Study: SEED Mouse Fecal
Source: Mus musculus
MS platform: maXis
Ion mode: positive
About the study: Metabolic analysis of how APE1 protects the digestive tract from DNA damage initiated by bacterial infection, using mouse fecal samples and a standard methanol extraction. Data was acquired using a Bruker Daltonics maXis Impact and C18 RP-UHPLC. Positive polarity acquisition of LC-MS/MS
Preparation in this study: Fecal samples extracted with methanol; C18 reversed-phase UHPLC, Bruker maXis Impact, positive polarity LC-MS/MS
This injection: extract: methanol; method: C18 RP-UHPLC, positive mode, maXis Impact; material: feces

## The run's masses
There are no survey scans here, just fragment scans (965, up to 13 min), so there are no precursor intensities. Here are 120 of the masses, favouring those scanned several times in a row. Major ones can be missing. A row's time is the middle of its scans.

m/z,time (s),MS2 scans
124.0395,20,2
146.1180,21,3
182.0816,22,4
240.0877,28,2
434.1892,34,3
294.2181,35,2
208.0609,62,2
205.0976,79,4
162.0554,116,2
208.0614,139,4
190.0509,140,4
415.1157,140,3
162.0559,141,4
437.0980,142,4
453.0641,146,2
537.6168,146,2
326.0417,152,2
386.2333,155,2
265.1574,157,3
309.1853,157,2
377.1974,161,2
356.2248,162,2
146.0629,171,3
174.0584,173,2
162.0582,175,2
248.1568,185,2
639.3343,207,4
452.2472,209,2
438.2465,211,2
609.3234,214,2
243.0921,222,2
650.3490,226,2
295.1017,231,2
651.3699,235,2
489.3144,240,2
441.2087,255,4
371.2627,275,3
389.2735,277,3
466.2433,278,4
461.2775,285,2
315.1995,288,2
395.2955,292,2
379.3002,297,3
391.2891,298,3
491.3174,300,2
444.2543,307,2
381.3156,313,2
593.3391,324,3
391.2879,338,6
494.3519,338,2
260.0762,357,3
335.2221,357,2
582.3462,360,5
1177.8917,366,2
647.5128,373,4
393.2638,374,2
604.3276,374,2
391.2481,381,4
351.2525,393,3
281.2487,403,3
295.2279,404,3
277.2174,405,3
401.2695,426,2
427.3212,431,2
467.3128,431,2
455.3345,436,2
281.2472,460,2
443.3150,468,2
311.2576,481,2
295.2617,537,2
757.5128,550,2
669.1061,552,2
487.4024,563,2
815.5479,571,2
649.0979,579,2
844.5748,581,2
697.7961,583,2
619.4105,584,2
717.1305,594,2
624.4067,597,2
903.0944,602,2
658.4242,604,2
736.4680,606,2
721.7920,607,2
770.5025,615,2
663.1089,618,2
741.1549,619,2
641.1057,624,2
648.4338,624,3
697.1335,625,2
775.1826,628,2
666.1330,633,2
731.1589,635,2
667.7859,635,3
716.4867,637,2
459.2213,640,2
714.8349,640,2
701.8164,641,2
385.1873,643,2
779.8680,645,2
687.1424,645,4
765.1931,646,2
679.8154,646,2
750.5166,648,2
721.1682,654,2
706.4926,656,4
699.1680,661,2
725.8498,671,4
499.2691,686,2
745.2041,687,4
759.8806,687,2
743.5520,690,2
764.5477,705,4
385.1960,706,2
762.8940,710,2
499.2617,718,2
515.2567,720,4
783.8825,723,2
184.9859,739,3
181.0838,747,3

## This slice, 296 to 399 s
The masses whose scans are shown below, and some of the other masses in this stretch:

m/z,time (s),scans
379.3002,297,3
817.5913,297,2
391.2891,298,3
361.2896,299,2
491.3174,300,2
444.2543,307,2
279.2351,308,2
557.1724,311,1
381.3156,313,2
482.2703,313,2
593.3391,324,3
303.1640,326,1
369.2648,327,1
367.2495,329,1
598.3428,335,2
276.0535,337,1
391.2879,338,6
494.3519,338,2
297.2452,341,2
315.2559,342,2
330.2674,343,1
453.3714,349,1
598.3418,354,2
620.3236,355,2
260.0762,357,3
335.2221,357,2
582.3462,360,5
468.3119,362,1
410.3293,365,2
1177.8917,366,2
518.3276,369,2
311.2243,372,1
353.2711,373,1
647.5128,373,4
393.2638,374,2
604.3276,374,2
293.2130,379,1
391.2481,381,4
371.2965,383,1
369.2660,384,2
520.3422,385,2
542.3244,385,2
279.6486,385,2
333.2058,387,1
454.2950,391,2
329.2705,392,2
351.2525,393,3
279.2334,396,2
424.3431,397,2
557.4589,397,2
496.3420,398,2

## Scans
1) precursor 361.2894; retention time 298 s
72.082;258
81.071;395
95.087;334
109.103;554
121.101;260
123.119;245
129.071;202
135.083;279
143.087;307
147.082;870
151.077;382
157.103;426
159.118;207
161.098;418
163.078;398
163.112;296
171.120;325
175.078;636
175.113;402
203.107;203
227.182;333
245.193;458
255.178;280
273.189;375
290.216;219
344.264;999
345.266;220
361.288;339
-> The ion is C22H37N2O2+. Estimated probability 0.96.
Peak assignments:
  72.082 = C4H10N+
  81.071 = C6H9+
  95.087 = C7H11+
  109.103 = C8H13+
  121.101 = C9H13+
  123.119 = C9H15+
  129.071 = C10H9+
  143.087 = C11H11+
  147.082 = C10H11O+
  151.077 = C9H11O2+
  157.103 = C12H13+
  159.118 = C12H15+
  161.098 = C11H13O+
  163.078 = C10H11O2+ (C12H26N2 lost)
  163.112 = C11H15O+ (C11H22N2O lost)
  175.078 = C11H11O2+ (C11H26N2 lost)
  175.113 = C12H15O+ (C10H22N2O lost)
  203.107 = C13H15O2+ (C9H22N2 lost)
  227.182 = C17H23+ (C5H14N2O2 lost)
  245.193 = C17H25O+ (C5H12N2O lost)
  273.189 = C18H25O2+ (C4H12N2 lost)
  290.216 = C18H28NO2+ (C4H9N lost)
  344.264 = C22H34NO2+ (NH3 lost)
  361.288 = precursor

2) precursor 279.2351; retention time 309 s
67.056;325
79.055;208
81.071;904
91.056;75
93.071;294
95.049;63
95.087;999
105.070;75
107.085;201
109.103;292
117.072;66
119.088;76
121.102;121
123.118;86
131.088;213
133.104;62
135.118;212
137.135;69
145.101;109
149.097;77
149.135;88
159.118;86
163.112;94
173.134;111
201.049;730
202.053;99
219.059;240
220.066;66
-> Probably FA 18:3, C18H30O2, as [M+H]+. Estimated probability 0.79.
Peak assignments:
  67.056 = C5H7+
  79.055 = C6H7+
  81.071 = C6H9+ (C12H22O2 lost)
  91.056 = C7H7+ (C11H24O2 lost)
  93.071 = C7H9+ (C11H22O2 lost)
  95.049 = C6H7O+ (C12H24O lost)
  95.087 = C7H11+ (C11H20O2 lost)
  105.070 = C8H9+ (C10H22O2 lost)
  107.085 = C8H11+ (C10H20O2 lost)
  109.103 = C8H13+ (C10H18O2 lost)
  117.072 = C9H9+
  119.088 = C9H11+ (C9H20O2 lost)
  121.102 = C9H13+ (C9H18O2 lost)
  123.118 = C9H15+ (C9H16O2 lost)
  131.088 = C10H11+
  133.104 = C10H13+ (C8H18O2 lost)
  135.118 = C10H15+ (C8H16O2 lost)
  137.135 = C10H17+ (C8H14O2 lost)
  145.101 = C11H13+
  149.097 = C10H13O+ (C8H18O lost)
  149.135 = C11H17+ (C7H14O2 lost)
  163.112 = C11H15O+ (C7H16O lost)

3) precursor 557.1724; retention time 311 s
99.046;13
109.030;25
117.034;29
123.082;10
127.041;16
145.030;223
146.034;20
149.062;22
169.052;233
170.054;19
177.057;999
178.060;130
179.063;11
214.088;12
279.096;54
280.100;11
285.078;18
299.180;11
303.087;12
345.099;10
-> The ion is C28H29O12+. Estimated probability 0.91. Likely class: Cinnamic acids and derivatives.
Peak assignments:
  145.030 = C9H5O2+
  169.052 = C8H9O4+
  177.057 = C10H9O3+

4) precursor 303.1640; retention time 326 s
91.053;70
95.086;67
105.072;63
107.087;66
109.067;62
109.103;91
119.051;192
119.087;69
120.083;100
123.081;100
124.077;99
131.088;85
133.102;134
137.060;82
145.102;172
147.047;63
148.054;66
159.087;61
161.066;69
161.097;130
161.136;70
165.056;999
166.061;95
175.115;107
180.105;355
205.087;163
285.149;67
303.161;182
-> The ion is C18H23O4+. Estimated probability 0.99.
Peak assignments:
  91.053 = C7H7+
  95.086 = C7H11+
  105.072 = C8H9+ (C10H14O4 lost)
  107.087 = C8H11+ (C10H12O4 lost)
  109.067 = C7H9O+ (C11H14O3 lost)
  109.103 = C8H13+ (C10H10O4 lost)
  119.051 = C8H7O+ (C10H16O3 lost)
  119.087 = C9H11+ (C9H12O4 lost)
  123.081 = C8H11O+ (C10H12O3 lost)
  131.088 = C10H11+ (C8H12O4 lost)
  133.102 = C10H13+ (C8H10O4 lost)
  137.060 = C8H9O2+ (C10H14O2 lost)
  145.102 = C11H13+ (C7H10O4 lost)
  161.097 = C11H13O+ (C7H10O3 lost)
  165.056 = C9H9O3+ (C9H14O lost)
  205.087 = C12H13O3+ (C6H10O lost)
  285.149 = C18H21O3+ (H2O lost)
  303.161 = precursor

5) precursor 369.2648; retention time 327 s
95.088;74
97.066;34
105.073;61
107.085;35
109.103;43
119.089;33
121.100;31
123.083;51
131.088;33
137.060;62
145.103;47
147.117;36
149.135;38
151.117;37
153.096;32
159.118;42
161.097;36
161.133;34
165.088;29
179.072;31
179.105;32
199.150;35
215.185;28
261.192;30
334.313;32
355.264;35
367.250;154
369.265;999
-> Tentative composition C21H37O5+. Estimated probability 0.84.
Peak assignments:
  95.088 = C7H11+
  97.066 = C6H9O+
  107.085 = C8H11+
  109.103 = C8H13+
  121.100 = C9H13+
  123.083 = C8H11O+
  131.088 = C10H11+
  137.060 = C8H9O2+
  145.103 = C11H13+
  147.117 = C11H15+
  149.135 = C11H17+
  159.118 = C12H15+
  161.097 = C11H13O+
  161.133 = C12H17+
  179.072 = C10H11O3+
  199.150 = C15H19+
  369.265 = precursor
Possible structures for C21H36O5 [M+H]+ (probability):
  Beta-Cortol, CC12CCC(O)CC1CCC1C2C(O)CC2(C)C1CCC2(O)C(O)CO (0.28)
  CC12CCC(O)CC1CCC1C2CC(O)C2(C)C1CCC2(O)C(O)CO (0.12)
  CC12CCC(O)CC1C(O)CC1C2CCC2(C)C1CCC2(O)C(O)CO (0.06)
  other (0.54)

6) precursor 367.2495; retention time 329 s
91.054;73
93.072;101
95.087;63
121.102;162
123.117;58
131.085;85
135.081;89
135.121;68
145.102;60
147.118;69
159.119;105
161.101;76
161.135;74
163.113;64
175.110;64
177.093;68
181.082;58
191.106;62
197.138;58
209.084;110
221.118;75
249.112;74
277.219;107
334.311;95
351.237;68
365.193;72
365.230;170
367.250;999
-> Tentative composition C21H35O5+. Estimated probability 0.66.
Peak assignments:
  91.054 = C7H7+
  93.072 = C7H9+
  95.087 = C7H11+
  121.102 = C9H13+
  123.117 = C9H15+
  131.085 = C10H11+
  135.081 = C9H11O+
  145.102 = C11H13+
  147.118 = C11H15+
  159.119 = C12H15+
  161.135 = C12H17+
  163.113 = C11H15O+
  177.093 = C11H13O2+ (C10H22O3 lost)
  191.106 = C12H15O2+ (C9H20O3 lost)
  209.084 = C11H13O4+ (C10H22O lost)
  221.118 = C13H17O3+ (C8H18O2 lost)
  277.219 = C18H29O2+ (C3H6O3 lost)
  367.250 = precursor
Possible structures for C21H34O5 [M+H]+ (probability):
  Cortolone, CC12CCC(O)CC1CCC1C2C(=O)CC2(C)C1CCC2(O)C(O)CO (0.27)
  other (0.73)

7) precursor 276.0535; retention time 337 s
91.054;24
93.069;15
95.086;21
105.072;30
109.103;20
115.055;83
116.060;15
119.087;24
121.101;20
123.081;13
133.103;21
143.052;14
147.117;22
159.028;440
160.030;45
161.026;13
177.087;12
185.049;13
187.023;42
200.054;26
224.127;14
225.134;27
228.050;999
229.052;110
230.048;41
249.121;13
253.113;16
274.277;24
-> Ion C14H14NOS2+, likely [M+H]+ of C14H13NOS2; structure open. Estimated probability 0.72.
Peak assignments:
  115.055 = C9H7+ (C5H7NOS2 lost)
  159.028 = C10H7S+ (C4H7NOS lost)
  187.023 = C11H7OS+ (C3H7NS lost)
  228.050 = C13H10NOS+ (CH4S lost)

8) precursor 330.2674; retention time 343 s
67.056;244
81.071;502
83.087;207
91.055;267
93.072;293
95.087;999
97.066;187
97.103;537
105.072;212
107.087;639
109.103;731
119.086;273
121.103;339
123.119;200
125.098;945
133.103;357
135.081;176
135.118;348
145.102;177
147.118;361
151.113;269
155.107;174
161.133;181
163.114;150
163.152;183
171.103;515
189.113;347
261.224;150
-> Tentative composition C18H36NO4+. A better scan would help confirm this. Estimated probability 0.76.
Peak assignments:
  67.056 = C5H7+
  81.071 = C6H9+
  83.087 = C6H11+
  91.055 = C7H7+
  93.072 = C7H9+
  95.087 = C7H11+
  97.066 = C6H9O+
  97.103 = C7H13+
  105.072 = C8H9+
  107.087 = C8H11+
  109.103 = C8H13+
  119.086 = C9H11+
  121.103 = C9H13+
  123.119 = C9H15+
  125.098 = C8H13O+
  133.103 = C10H13+
  135.081 = C9H11O+
  135.118 = C10H15+
  145.102 = C11H13+
  147.118 = C11H15+
  151.113 = C10H15O+
  155.107 = C9H15O2+ (C9H21NO2 lost)
  161.133 = C12H17+
  163.114 = C11H15O+
  171.103 = C9H15O3+ (C9H21NO lost)
  189.113 = C9H17O4+ (C9H19N lost)

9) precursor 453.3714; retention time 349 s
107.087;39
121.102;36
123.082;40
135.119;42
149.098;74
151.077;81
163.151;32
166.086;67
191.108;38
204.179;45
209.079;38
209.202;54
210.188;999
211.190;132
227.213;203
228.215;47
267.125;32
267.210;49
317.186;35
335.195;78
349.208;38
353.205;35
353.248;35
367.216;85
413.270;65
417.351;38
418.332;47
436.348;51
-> Formula candidates: C26H49N2O4+, score 0.84. Assuming C26H49N2O4+: assigned ions: 436.348 C26H46NO4+, 418.332 C26H44NO3+, 267.210 C15H27N2O2+, 227.213 C13H27N2O+, 210.188 C13H24NO+, 209.202 C13H25N2+, 166.086 C9H12NO2+, 151.077 C9H11O2+, 149.098 C10H13O+, 135.119 C10H15+, 123.082 C8H11O+.

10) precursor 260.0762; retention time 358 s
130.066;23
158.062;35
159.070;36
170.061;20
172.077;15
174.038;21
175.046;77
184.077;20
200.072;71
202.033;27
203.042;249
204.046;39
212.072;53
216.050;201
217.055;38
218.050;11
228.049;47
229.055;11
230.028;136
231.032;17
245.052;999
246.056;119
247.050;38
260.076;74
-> Ion C14H14NO2S+, likely [M+H]+ of C14H13NO2S; structure open. Estimated probability 0.88.
Peak assignments:
  200.072 = C12H10NO2+ (C2H4S lost)
  212.072 = C13H10NO2+ (CH4S lost)
  216.050 = C12H10NOS+ (C2H4O lost)
  228.049 = C13H10NOS+ (CH4O lost)
  230.028 = C12H8NO2S+ (C2H6 lost)
  260.076 = precursor

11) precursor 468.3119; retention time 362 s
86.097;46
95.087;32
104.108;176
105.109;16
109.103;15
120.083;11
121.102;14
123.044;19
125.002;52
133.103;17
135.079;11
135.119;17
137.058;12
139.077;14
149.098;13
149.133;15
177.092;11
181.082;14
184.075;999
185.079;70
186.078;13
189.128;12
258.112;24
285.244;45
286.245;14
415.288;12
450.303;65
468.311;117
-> Level 3: LPC 14:0 | C22H46NO7P | [M+H]+.
Peak assignments:
  86.097 = C5H12N+
  104.108 = C5H14NO+
  125.002 = C2H6O4P+
  285.244 = C17H33O3+ (C5H14NO4P lost)
  450.303 = C22H45NO6P+ (H2O lost)
  468.311 = precursor

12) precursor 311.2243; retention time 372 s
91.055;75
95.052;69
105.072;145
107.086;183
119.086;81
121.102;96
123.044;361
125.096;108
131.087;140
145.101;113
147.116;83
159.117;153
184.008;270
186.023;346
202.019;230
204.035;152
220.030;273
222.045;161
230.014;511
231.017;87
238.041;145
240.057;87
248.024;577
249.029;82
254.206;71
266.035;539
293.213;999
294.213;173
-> Tentative composition C18H31O4+. Some main peaks are unassigned, so the spectrum may be mixed.

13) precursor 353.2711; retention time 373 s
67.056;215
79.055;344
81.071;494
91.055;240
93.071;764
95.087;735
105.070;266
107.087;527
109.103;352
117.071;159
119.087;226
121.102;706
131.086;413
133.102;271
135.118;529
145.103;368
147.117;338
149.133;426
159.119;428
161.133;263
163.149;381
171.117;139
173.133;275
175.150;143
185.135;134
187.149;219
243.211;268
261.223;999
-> Lipid MG 18:3 (C21H36O4, [M+H]+); chains and positions are not fixed. Estimated probability 0.91.
Peak assignments:
  67.056 = C5H7+
  79.055 = C6H7+
  81.071 = C6H9+
  91.055 = C7H7+
  93.071 = C7H9+
  95.087 = C7H11+
  105.070 = C8H9+
  107.087 = C8H11+
  109.103 = C8H13+
  117.071 = C9H9+
  119.087 = C9H11+
  121.102 = C9H13+
  131.086 = C10H11+
  133.102 = C10H13+
  135.118 = C10H15+
  145.103 = C11H13+
  147.117 = C11H15+
  149.133 = C11H17+
  159.119 = C12H15+
  161.133 = C12H17+ (C9H20O4 lost)
  163.149 = C12H19+ (C9H18O4 lost)
  171.117 = C13H15+
  173.133 = C13H17+
  175.150 = C13H19+ (C8H18O4 lost)
  185.135 = C14H17+
  187.149 = C14H19+
  243.211 = C18H27+
  261.223 = C18H29O+ (C3H8O3 lost)

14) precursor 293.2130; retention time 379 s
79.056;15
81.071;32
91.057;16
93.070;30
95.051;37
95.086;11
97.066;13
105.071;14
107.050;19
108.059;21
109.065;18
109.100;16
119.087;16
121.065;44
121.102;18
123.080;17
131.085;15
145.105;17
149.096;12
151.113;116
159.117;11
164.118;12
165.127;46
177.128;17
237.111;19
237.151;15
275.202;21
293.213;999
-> The ion is C18H29O3+. Estimated probability 1.00.
Peak assignments:
  79.056 = C6H7+
  81.071 = C6H9+
  93.070 = C7H9+
  95.051 = C6H7O+ (C12H22O2 lost)
  95.086 = C7H11+ (C11H18O3 lost)
  97.066 = C6H9O+ (C12H20O2 lost)
  105.071 = C8H9+ (C10H20O3 lost)
  107.050 = C7H7O+ (C11H22O2 lost)
  109.065 = C7H9O+ (C11H20O2 lost)
  109.100 = C8H13+ (C10H16O3 lost)
  119.087 = C9H11+ (C9H18O3 lost)
  121.065 = C8H9O+ (C10H20O2 lost)
  121.102 = C9H13+ (C9H16O3 lost)
  123.080 = C8H11O+ (C10H18O2 lost)
  131.085 = C10H11+ (C8H18O3 lost)
  149.096 = C10H13O+ (C8H16O2 lost)
  151.113 = C10H15O+ (C8H14O2 lost)
  159.117 = C12H15+ (C6H14O3 lost)
  165.127 = C11H17O+ (C7H12O2 lost)
  177.128 = C12H17O+ (C6H12O2 lost)
  237.151 = C14H21O3+ (C4H8 lost)
  275.202 = C18H27O2+ (H2O lost)
  293.213 = precursor

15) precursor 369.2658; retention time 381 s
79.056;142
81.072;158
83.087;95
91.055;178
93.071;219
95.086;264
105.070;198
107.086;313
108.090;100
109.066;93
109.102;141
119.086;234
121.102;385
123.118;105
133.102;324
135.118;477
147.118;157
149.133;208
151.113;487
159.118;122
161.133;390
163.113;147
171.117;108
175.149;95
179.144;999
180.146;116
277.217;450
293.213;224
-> The ion is C21H37O5+. A better scan would help confirm this. Estimated probability 0.94.
Peak assignments:
  79.056 = C6H7+
  81.072 = C6H9+
  83.087 = C6H11+
  91.055 = C7H7+
  93.071 = C7H9+
  95.086 = C7H11+
  105.070 = C8H9+
  107.086 = C8H11+
  109.066 = C7H9O+
  109.102 = C8H13+
  119.086 = C9H11+
  121.102 = C9H13+
  123.118 = C9H15+
  133.102 = C10H13+
  135.118 = C10H15+
  147.118 = C11H15+
  149.133 = C11H17+
  151.113 = C10H15O+
  159.118 = C12H15+
  161.133 = C12H17+
  163.113 = C11H15O+
  171.117 = C13H15+
  175.149 = C13H19+ (C8H18O5 lost)
  179.144 = C12H19O+ (C9H18O4 lost)
  277.217 = C18H29O2+ (C3H8O3 lost)
  293.213 = C18H29O3+ (C3H8O2 lost)

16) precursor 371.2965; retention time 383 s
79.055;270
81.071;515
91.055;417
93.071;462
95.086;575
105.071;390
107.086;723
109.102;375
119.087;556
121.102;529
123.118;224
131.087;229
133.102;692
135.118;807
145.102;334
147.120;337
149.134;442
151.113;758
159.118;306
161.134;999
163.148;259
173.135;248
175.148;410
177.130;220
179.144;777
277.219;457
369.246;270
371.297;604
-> The ion is C25H39O2+. Estimated probability 1.00. Likely class: Steroids and steroid derivatives.
Peak assignments:
  79.055 = C6H7+
  81.071 = C6H9+
  91.055 = C7H7+
  93.071 = C7H9+
  95.086 = C7H11+
  105.071 = C8H9+
  107.086 = C8H11+
  109.102 = C8H13+
  119.087 = C9H11+
  121.102 = C9H13+
  123.118 = C9H15+
  131.087 = C10H11+
  133.102 = C10H13+
  135.118 = C10H15+
  145.102 = C11H13+
  147.120 = C11H15+
  149.134 = C11H17+
  151.113 = C10H15O+
  159.118 = C12H15+
  161.134 = C12H17+
  163.148 = C12H19+
  173.135 = C13H17+ (C12H22O2 lost)
  175.148 = C13H19+ (C12H20O2 lost)
  177.130 = C12H17O+ (C13H22O lost)
  179.144 = C12H19O+ (C13H20O lost)
  277.219 = C18H29O2+ (C7H10 lost)
  371.297 = precursor

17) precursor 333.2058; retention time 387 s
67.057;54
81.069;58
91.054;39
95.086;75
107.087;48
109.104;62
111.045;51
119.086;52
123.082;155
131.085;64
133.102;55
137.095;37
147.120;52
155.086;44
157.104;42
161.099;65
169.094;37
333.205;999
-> Tentative composition C20H29O4+. Estimated probability 0.76.
Peak assignments:
  81.069 = C6H9+
  91.054 = C7H7+
  95.086 = C7H11+
  107.087 = C8H11+
  109.104 = C8H13+
  111.045 = C6H7O2+
  119.086 = C9H11+
  123.082 = C8H11O+
  131.085 = C10H11+
  133.102 = C10H13+
  155.086 = C12H11+ (C8H18O4 lost)
  157.104 = C12H13+ (C8H16O4 lost)
  161.099 = C11H13O+ (C9H16O3 lost)
  333.205 = precursor

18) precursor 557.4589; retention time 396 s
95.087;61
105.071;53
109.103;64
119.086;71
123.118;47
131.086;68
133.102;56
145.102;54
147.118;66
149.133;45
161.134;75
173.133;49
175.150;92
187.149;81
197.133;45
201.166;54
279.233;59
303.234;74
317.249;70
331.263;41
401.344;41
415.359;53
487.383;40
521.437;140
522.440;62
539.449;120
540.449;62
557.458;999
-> Tentative composition C36H61O4+. Estimated probability 0.54.
Peak assignments:
  95.087 = C7H11+
  105.071 = C8H9+
  109.103 = C8H13+
  119.086 = C9H11+
  123.118 = C9H15+
  131.086 = C10H11+
  133.102 = C10H13+
  145.102 = C11H13+
  147.118 = C11H15+
  149.133 = C11H17+
  161.134 = C12H17+
  173.133 = C13H17+
  175.150 = C13H19+
  187.149 = C14H19+
  197.133 = C15H17+
  201.166 = C15H21+
  279.233 = C18H31O2+
  303.234 = C20H31O2+
  317.249 = C21H33O2+
  331.263 = C22H35O2+
  401.344 = C27H45O2+ (C9H16O2 lost)
  415.359 = C28H47O2+ (C8H14O2 lost)
  487.383 = C31H51O4+ (C5H10 lost)
  521.437 = C36H57O2+ (2 H2O lost)
  539.449 = C36H59O3+ (H2O lost)
  557.458 = precursor

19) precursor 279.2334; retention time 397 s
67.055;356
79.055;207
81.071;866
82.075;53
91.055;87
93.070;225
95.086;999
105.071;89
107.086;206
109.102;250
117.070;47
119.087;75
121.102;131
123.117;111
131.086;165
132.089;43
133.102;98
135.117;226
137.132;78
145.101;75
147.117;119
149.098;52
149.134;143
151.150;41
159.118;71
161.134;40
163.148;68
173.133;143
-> C18H30O2, seen as [M+H]+: FA 18:3.
Peak assignments:
  67.055 = C5H7+
  79.055 = C6H7+
  81.071 = C6H9+ (C12H22O2 lost)
  91.055 = C7H7+ (C11H24O2 lost)
  93.070 = C7H9+ (C11H22O2 lost)
  95.086 = C7H11+ (C11H20O2 lost)
  105.071 = C8H9+ (C10H22O2 lost)
  107.086 = C8H11+ (C10H20O2 lost)
  109.102 = C8H13+ (C10H18O2 lost)
  117.070 = C9H9+
  119.087 = C9H11+ (C9H20O2 lost)
  121.102 = C9H13+ (C9H18O2 lost)
  123.117 = C9H15+ (C9H16O2 lost)
  131.086 = C10H11+
  133.102 = C10H13+ (C8H18O2 lost)
  135.117 = C10H15+ (C8H16O2 lost)
  137.132 = C10H17+ (C8H14O2 lost)
  145.101 = C11H13+
  147.117 = C11H15+ (C7H16O2 lost)
  149.098 = C10H13O+ (C8H18O lost)
  149.134 = C11H17+ (C7H14O2 lost)
  151.150 = C11H19+ (C7H12O2 lost)
  161.134 = C12H17+ (C6H14O2 lost)
  163.148 = C12H19+ (C6H12O2 lost)

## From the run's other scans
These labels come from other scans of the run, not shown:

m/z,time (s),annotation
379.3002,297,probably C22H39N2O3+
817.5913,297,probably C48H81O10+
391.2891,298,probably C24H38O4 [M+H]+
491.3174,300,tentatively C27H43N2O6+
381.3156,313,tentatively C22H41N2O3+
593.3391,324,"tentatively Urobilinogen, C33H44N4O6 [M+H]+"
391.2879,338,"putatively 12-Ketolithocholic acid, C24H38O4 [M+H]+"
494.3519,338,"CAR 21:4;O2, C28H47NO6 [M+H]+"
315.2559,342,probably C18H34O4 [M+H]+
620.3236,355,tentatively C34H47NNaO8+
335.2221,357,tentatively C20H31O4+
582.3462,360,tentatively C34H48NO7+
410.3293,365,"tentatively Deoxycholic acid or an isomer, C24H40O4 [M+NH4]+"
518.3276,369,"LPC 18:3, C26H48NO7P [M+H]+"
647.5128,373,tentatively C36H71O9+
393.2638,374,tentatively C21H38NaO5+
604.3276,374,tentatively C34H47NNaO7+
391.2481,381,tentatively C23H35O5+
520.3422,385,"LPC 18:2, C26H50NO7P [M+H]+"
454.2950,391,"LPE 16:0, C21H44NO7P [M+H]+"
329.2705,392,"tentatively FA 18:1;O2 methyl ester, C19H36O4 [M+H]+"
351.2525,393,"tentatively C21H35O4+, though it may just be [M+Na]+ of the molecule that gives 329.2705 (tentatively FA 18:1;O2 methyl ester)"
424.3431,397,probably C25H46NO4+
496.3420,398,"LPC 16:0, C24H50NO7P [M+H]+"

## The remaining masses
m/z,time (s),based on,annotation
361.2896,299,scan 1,C22H37N2O2+
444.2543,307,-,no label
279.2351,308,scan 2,"likely FA 18:3, C18H30O2 [M+H]+"
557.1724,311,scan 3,C28H29O12+
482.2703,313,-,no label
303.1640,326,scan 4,C18H23O4+
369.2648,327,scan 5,tentatively C21H37O5+
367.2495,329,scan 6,tentatively C21H35O5+
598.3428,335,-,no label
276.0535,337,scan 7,probably C14H13NOS2 [M+H]+
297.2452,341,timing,probably [M+H-H2O]+ of the molecule that gives 315.2559 (C18H34O4)
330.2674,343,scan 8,tentatively C18H36NO4+
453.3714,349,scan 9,no label
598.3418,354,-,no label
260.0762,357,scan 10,probably C14H13NO2S [M+H]+
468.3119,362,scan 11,"LPC 14:0, C22H46NO7P [M+H]+"
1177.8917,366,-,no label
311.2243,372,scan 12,tentatively C18H31O4+ (the spectrum may be mixed)
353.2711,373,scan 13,"MG 18:3, C21H36O4 [M+H]+"
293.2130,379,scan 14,C18H29O3+
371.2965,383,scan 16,C25H39O2+
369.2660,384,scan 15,probably C21H37O5+
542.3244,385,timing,probably [M+Na]+ of the molecule that gives 520.3422 (LPC 18:2)
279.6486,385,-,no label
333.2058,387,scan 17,tentatively C20H29O4+
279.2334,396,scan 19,"putatively FA 18:3, C18H30O2 [M+H]+"
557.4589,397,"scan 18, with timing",probably [2M+H]+ of the molecule that gives 279.2334 (putatively FA 18:3)

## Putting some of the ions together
- At 342 s, 2 masses probably come from one molecule, C18H34O4: 315.2559 [M+H]+ and 297.2452 [M+H-H2O]+.
- At 385 s, 2 masses probably come from one molecule, LPC 18:2 (C26H50NO7P): 520.3422 [M+H]+ and 542.3244 [M+Na]+.
- At 396 s, 2 masses probably come from one molecule, putatively FA 18:3 (C18H30O2): 279.2334 [M+H]+ and 557.4589 [2M+H]+.